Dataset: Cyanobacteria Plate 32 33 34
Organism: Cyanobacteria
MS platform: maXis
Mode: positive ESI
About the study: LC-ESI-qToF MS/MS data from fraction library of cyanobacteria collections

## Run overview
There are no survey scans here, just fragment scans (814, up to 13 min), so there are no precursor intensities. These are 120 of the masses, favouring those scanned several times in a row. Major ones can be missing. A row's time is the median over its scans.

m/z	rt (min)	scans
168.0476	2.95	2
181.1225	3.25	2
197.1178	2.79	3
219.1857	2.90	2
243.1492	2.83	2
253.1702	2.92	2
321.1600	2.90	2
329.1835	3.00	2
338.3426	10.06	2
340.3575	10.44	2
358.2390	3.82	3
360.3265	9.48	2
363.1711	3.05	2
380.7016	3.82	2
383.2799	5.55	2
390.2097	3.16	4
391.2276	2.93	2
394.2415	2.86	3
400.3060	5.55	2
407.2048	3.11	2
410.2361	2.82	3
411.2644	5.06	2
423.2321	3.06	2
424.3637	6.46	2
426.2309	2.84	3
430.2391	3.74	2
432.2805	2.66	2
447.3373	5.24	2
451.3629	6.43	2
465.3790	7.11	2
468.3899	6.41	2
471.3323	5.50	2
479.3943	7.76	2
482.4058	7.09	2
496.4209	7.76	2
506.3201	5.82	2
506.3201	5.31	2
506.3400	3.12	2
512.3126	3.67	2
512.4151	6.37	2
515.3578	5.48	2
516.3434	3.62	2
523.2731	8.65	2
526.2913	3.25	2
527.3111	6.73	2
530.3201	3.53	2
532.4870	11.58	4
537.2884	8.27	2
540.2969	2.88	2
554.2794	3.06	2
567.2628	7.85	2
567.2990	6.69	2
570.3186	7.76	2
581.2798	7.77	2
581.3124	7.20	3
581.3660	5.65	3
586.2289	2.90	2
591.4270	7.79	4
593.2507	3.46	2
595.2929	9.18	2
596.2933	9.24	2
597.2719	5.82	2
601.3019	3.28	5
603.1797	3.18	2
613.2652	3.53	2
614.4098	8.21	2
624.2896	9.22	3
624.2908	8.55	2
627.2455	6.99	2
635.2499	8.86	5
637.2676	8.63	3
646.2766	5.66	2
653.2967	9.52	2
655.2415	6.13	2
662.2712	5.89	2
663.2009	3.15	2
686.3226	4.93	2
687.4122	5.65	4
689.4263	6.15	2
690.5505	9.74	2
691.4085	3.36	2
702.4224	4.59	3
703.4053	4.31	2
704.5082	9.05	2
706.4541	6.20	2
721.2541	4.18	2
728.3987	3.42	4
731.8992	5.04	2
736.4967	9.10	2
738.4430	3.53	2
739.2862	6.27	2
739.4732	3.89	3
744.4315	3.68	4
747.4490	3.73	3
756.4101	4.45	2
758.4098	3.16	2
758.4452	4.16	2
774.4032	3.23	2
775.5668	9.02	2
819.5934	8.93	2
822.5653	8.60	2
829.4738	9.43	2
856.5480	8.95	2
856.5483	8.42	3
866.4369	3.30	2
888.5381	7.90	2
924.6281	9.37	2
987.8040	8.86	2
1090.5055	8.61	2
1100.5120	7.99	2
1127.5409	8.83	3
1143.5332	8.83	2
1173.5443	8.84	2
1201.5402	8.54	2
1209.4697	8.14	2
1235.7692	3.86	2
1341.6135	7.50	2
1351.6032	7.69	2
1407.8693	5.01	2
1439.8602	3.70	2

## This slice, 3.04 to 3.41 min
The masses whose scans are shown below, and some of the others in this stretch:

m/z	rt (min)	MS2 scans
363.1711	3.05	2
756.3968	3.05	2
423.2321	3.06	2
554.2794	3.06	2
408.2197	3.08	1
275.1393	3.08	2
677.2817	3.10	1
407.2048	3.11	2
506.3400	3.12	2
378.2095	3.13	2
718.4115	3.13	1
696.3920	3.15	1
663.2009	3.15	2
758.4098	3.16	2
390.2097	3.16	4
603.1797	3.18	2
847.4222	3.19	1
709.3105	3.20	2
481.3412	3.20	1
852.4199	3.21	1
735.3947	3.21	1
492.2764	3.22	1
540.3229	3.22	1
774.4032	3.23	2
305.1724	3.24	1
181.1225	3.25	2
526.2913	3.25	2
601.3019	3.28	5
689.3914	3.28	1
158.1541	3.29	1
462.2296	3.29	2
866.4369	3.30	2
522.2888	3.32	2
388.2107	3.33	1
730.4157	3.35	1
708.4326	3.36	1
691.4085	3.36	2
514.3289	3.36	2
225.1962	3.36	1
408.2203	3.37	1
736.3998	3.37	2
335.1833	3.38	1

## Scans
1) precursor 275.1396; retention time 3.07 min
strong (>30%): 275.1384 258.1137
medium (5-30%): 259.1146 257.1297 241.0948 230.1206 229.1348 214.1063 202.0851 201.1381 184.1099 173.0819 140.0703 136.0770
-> The ion is C15H19N2O3+. (p = 0.98)

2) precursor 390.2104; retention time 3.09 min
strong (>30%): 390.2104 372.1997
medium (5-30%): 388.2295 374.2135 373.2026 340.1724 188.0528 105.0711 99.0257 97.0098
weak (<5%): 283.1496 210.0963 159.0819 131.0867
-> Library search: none. No formula scored well. Losses from the precursor: H2O to 372.1997.

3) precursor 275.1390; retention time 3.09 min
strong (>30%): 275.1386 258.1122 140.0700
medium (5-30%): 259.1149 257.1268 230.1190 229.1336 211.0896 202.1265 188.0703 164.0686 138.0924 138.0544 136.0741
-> Ion C15H19N2O3+, likely [M+H]+ of C15H18N2O3; structure open. (p = 0.83)

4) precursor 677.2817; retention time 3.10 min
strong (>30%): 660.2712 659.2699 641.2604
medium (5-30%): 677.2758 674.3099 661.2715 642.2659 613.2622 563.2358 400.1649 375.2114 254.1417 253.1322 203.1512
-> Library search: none. No formula scored well. Losses from the precursor: H2O to 659.2699, 2 H2O to 641.2604, CH2O2 + H2O to 613.2622.

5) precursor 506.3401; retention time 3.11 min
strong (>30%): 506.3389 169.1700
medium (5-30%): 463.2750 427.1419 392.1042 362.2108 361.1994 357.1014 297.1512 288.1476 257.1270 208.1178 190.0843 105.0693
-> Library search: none. No formula scored well. Small ions: 169.1700 C10H21N2+, 105.0693 C8H9+.

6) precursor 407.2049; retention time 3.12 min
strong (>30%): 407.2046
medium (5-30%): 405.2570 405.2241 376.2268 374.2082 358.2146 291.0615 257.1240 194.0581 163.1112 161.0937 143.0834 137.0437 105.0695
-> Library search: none. No formula scored well. Small ions: 105.0695 C8H9+.

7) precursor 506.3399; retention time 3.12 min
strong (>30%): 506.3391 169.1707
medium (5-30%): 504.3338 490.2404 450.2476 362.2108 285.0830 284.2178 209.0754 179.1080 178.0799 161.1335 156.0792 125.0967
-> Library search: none. No formula scored well. Small ions: 169.1707 C10H21N2+, 125.0967 C8H13O+.

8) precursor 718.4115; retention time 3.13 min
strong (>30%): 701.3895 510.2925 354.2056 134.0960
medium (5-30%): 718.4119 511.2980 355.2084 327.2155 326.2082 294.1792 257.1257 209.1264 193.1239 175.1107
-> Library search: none. No formula scored well. Small ions: 134.0960 C9H12N+.

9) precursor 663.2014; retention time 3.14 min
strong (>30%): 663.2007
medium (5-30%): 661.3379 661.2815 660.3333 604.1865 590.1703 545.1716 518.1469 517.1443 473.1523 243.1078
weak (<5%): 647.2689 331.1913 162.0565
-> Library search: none. No formula scored well. Losses from the precursor: C6H10O4 to 517.1443.

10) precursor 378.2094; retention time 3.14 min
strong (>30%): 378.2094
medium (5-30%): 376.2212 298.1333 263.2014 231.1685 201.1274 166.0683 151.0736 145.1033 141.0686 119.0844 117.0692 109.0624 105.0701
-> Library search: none. No formula scored well. Small ions: 117.0692 C9H9+, 105.0701 C8H9+.

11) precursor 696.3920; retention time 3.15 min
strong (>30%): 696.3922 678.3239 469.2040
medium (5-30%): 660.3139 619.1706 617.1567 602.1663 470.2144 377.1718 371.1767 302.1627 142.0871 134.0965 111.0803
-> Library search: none. No formula scored well. Small ions: 142.0871 C7H12NO2+, 134.0965 C9H12N+.

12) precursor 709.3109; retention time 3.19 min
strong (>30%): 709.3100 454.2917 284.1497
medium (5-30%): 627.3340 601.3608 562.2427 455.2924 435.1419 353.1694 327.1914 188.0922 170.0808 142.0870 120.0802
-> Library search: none. No formula scored well. Small ions: 142.0870 C7H12NO2+, 120.0802 C8H10N+. Commonly read as 120.0802 (phenylalanine immonium), though other structures fit.

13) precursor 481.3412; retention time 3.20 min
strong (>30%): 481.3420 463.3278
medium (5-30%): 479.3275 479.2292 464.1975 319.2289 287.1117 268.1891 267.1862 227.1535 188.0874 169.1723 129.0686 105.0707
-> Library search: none. Ranked ion formulas (unconfirmed): C28H46N2NaO3+ 0.20. Losses from the precursor: H2O to 463.3278. Small ions: 105.0707 C8H9+.

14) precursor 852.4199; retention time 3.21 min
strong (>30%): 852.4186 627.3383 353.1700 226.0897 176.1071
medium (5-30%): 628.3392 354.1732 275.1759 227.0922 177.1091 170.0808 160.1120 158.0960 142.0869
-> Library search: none. No formula scored well. Small ions: 160.1120 C11H14N+, 158.0960 C11H12N+, 142.0869 C7H12NO2+.

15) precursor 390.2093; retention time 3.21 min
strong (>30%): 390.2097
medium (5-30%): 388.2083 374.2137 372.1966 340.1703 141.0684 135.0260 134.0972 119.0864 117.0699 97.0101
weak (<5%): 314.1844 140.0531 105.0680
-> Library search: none. No formula scored well. Losses from the precursor: H2O to 372.1966. Small ions: 134.0972 C9H12N+, 119.0864 C9H11+, 117.0699 C9H9+.

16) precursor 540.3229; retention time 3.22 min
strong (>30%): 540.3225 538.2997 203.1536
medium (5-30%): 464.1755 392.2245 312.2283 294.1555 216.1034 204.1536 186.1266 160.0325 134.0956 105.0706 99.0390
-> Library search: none. No formula scored well. Small ions: 105.0706 C8H9+.

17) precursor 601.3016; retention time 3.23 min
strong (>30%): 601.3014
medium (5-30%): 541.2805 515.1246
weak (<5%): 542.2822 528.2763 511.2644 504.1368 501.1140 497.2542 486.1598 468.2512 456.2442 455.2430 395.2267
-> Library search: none. No formula scored well. Losses from the precursor: C2H4O2 to 541.2805, C6H10O4 to 455.2430.

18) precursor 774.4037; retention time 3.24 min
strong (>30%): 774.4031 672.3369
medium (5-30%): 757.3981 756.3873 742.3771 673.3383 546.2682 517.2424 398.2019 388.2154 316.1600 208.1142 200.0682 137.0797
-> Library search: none. No formula scored well. Losses from the precursor: CH4O to 742.3771.

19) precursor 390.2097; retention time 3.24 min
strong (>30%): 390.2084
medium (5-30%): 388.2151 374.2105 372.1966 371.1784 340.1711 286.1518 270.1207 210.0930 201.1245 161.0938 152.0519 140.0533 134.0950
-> Best ion formula, uncertain: C22H32NO3S+. A better scan would help confirm this.

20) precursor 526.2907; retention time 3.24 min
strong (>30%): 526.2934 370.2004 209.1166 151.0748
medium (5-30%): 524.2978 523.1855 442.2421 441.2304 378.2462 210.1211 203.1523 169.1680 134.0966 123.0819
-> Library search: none. No formula scored well. Small ions: 134.0966 C9H12N+.

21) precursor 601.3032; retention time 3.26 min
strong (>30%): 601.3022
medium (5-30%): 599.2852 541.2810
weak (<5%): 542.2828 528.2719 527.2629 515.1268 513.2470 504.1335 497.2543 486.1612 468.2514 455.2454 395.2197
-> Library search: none. No formula scored well. Losses from the precursor: C2H4O2 to 541.2810, C6H10O4 to 455.2454.

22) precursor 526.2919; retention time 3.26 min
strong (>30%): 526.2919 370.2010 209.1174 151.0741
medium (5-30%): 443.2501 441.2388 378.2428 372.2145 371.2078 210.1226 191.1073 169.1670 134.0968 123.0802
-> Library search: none. No formula scored well. Small ions: 134.0968 C9H12N+.

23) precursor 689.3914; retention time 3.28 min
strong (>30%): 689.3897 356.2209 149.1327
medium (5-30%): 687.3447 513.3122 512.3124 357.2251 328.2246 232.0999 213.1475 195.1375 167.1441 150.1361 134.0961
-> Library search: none. No formula scored well. Small ions: 167.1441 C11H19O+, 149.1327 C11H17+, 134.0961 C9H12N+.

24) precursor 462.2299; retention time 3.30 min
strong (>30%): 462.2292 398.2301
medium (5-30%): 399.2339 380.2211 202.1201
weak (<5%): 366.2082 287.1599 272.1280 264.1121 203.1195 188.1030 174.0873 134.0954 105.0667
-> Ion C23H37NNaO5S+, likely [M+Na]+ of C23H37NO5S; structure open. (p = 0.70)

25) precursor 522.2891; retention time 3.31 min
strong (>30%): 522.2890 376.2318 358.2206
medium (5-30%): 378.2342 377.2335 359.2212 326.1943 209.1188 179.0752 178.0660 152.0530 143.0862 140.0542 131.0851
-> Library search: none. Ranked ion formulas (unconfirmed): C28H44NO6S+ 0.37. Losses from the precursor: C6H10O4 to 376.2318. Small ions: 143.0862 C11H11+, 131.0851 C10H11+.

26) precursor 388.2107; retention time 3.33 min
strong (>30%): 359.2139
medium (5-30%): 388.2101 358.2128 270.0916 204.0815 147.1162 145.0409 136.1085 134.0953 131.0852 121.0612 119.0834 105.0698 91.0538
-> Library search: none. No formula scored well. Small ions: 147.1162 C11H15+, 131.0852 C10H11+, 105.0698 C8H9+, 91.0538 C7H7+.

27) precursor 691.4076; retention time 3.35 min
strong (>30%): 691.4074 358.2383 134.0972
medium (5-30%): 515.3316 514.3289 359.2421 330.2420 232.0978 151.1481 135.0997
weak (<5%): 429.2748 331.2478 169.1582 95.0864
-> The ion is C39H55N4O7+. Another ion of the same compound would help confirm this. (p = 0.95)

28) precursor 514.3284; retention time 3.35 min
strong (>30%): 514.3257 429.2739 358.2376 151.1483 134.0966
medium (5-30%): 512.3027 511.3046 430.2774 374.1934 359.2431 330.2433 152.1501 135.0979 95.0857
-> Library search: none. No formula scored well. Small ions: 151.1483 C11H19+, 134.0966 C9H12N+, 95.0857 C7H11+.

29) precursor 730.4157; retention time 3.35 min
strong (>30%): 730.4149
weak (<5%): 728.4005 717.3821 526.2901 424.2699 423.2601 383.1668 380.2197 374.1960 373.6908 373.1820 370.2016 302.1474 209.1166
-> Ion C39H57N5NaO7+, likely [M+Na]+ of C39H57N5O7; structure open. (p = 0.85) Likely class: Carboxylic acids and derivatives. Another ion of the same compound would help confirm this.

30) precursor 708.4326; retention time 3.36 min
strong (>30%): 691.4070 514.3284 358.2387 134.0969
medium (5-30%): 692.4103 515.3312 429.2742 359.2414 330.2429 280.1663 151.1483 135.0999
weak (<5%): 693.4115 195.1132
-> Comes out with scan 29, and together they fit one molecule, C39H57N5O7, as [M+Na]+ there and [M+H]+ here. That would make the ion C39H58N5O7+.

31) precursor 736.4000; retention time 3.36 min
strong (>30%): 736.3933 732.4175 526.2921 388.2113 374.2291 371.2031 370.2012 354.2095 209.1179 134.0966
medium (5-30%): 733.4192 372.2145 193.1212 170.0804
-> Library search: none. No formula scored well. Small ions: 134.0966 C9H12N+.

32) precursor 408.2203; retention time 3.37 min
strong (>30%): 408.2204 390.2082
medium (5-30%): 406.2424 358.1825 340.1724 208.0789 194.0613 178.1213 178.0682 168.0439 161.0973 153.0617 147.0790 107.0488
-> Best ion formula, uncertain: C22H34NO4S+. A better scan would help confirm this. (p = 0.88)

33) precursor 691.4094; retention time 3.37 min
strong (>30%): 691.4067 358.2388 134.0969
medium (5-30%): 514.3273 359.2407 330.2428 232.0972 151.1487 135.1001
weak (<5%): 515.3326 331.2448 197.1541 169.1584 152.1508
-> Comes out with scan 29, and together they fit one molecule, C39H57N5O7, as [M+Na]+ there and [M+H-NH3]+ here. So this ion is probably C39H55N4O7+.

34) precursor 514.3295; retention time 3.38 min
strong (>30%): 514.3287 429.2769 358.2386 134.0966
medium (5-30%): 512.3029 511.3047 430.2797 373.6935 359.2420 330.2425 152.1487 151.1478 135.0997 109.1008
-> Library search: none. No formula scored well. Small ions: 151.1478 C11H19+, 134.0966 C9H12N+, 109.1008 C8H13+.

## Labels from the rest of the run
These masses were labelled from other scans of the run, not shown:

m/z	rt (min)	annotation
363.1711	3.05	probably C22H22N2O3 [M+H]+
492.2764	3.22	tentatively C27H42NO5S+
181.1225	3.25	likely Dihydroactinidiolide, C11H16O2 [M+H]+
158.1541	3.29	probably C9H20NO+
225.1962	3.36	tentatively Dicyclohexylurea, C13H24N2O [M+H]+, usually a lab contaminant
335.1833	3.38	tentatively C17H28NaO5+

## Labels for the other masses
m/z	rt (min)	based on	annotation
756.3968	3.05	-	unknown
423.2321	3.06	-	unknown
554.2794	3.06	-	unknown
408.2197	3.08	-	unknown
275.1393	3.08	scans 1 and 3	probably C15H18N2O3 [M+H]+
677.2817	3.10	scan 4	unknown
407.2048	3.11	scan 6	unknown
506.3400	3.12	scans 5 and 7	unknown
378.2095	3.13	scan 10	unknown
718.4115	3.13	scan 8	unknown
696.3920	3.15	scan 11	unknown
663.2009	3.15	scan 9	unknown
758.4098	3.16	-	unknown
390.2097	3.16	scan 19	tentatively C22H32NO3S+
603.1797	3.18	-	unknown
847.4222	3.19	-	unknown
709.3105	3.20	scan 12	unknown
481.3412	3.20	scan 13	unknown
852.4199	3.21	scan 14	unknown
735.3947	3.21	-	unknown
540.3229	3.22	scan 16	unknown
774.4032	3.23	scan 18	unknown
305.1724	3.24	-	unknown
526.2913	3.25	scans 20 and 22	unknown
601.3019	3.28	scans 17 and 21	unknown
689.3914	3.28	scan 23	unknown
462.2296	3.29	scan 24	probably C23H37NO5S [M+Na]+
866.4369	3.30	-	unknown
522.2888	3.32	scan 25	unknown
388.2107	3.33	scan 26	unknown
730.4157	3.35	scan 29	probably C39H57N5O7 [M+Na]+
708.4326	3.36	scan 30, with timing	probably [M+H]+ of the molecule that gives 730.4157 (C39H57N5O7)
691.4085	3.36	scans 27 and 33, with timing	probably [M+H-NH3]+ of the molecule that gives 730.4157 (C39H57N5O7)
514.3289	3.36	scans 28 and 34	unknown
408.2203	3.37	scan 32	tentatively C22H34NO4S+
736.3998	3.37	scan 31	unknown

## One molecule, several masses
- At 3.35 min, 3 masses probably come from one molecule, C39H57N5O7: 730.4157 [M+Na]+, 708.4326 [M+H]+ and 691.4085 [M+H-NH3]+.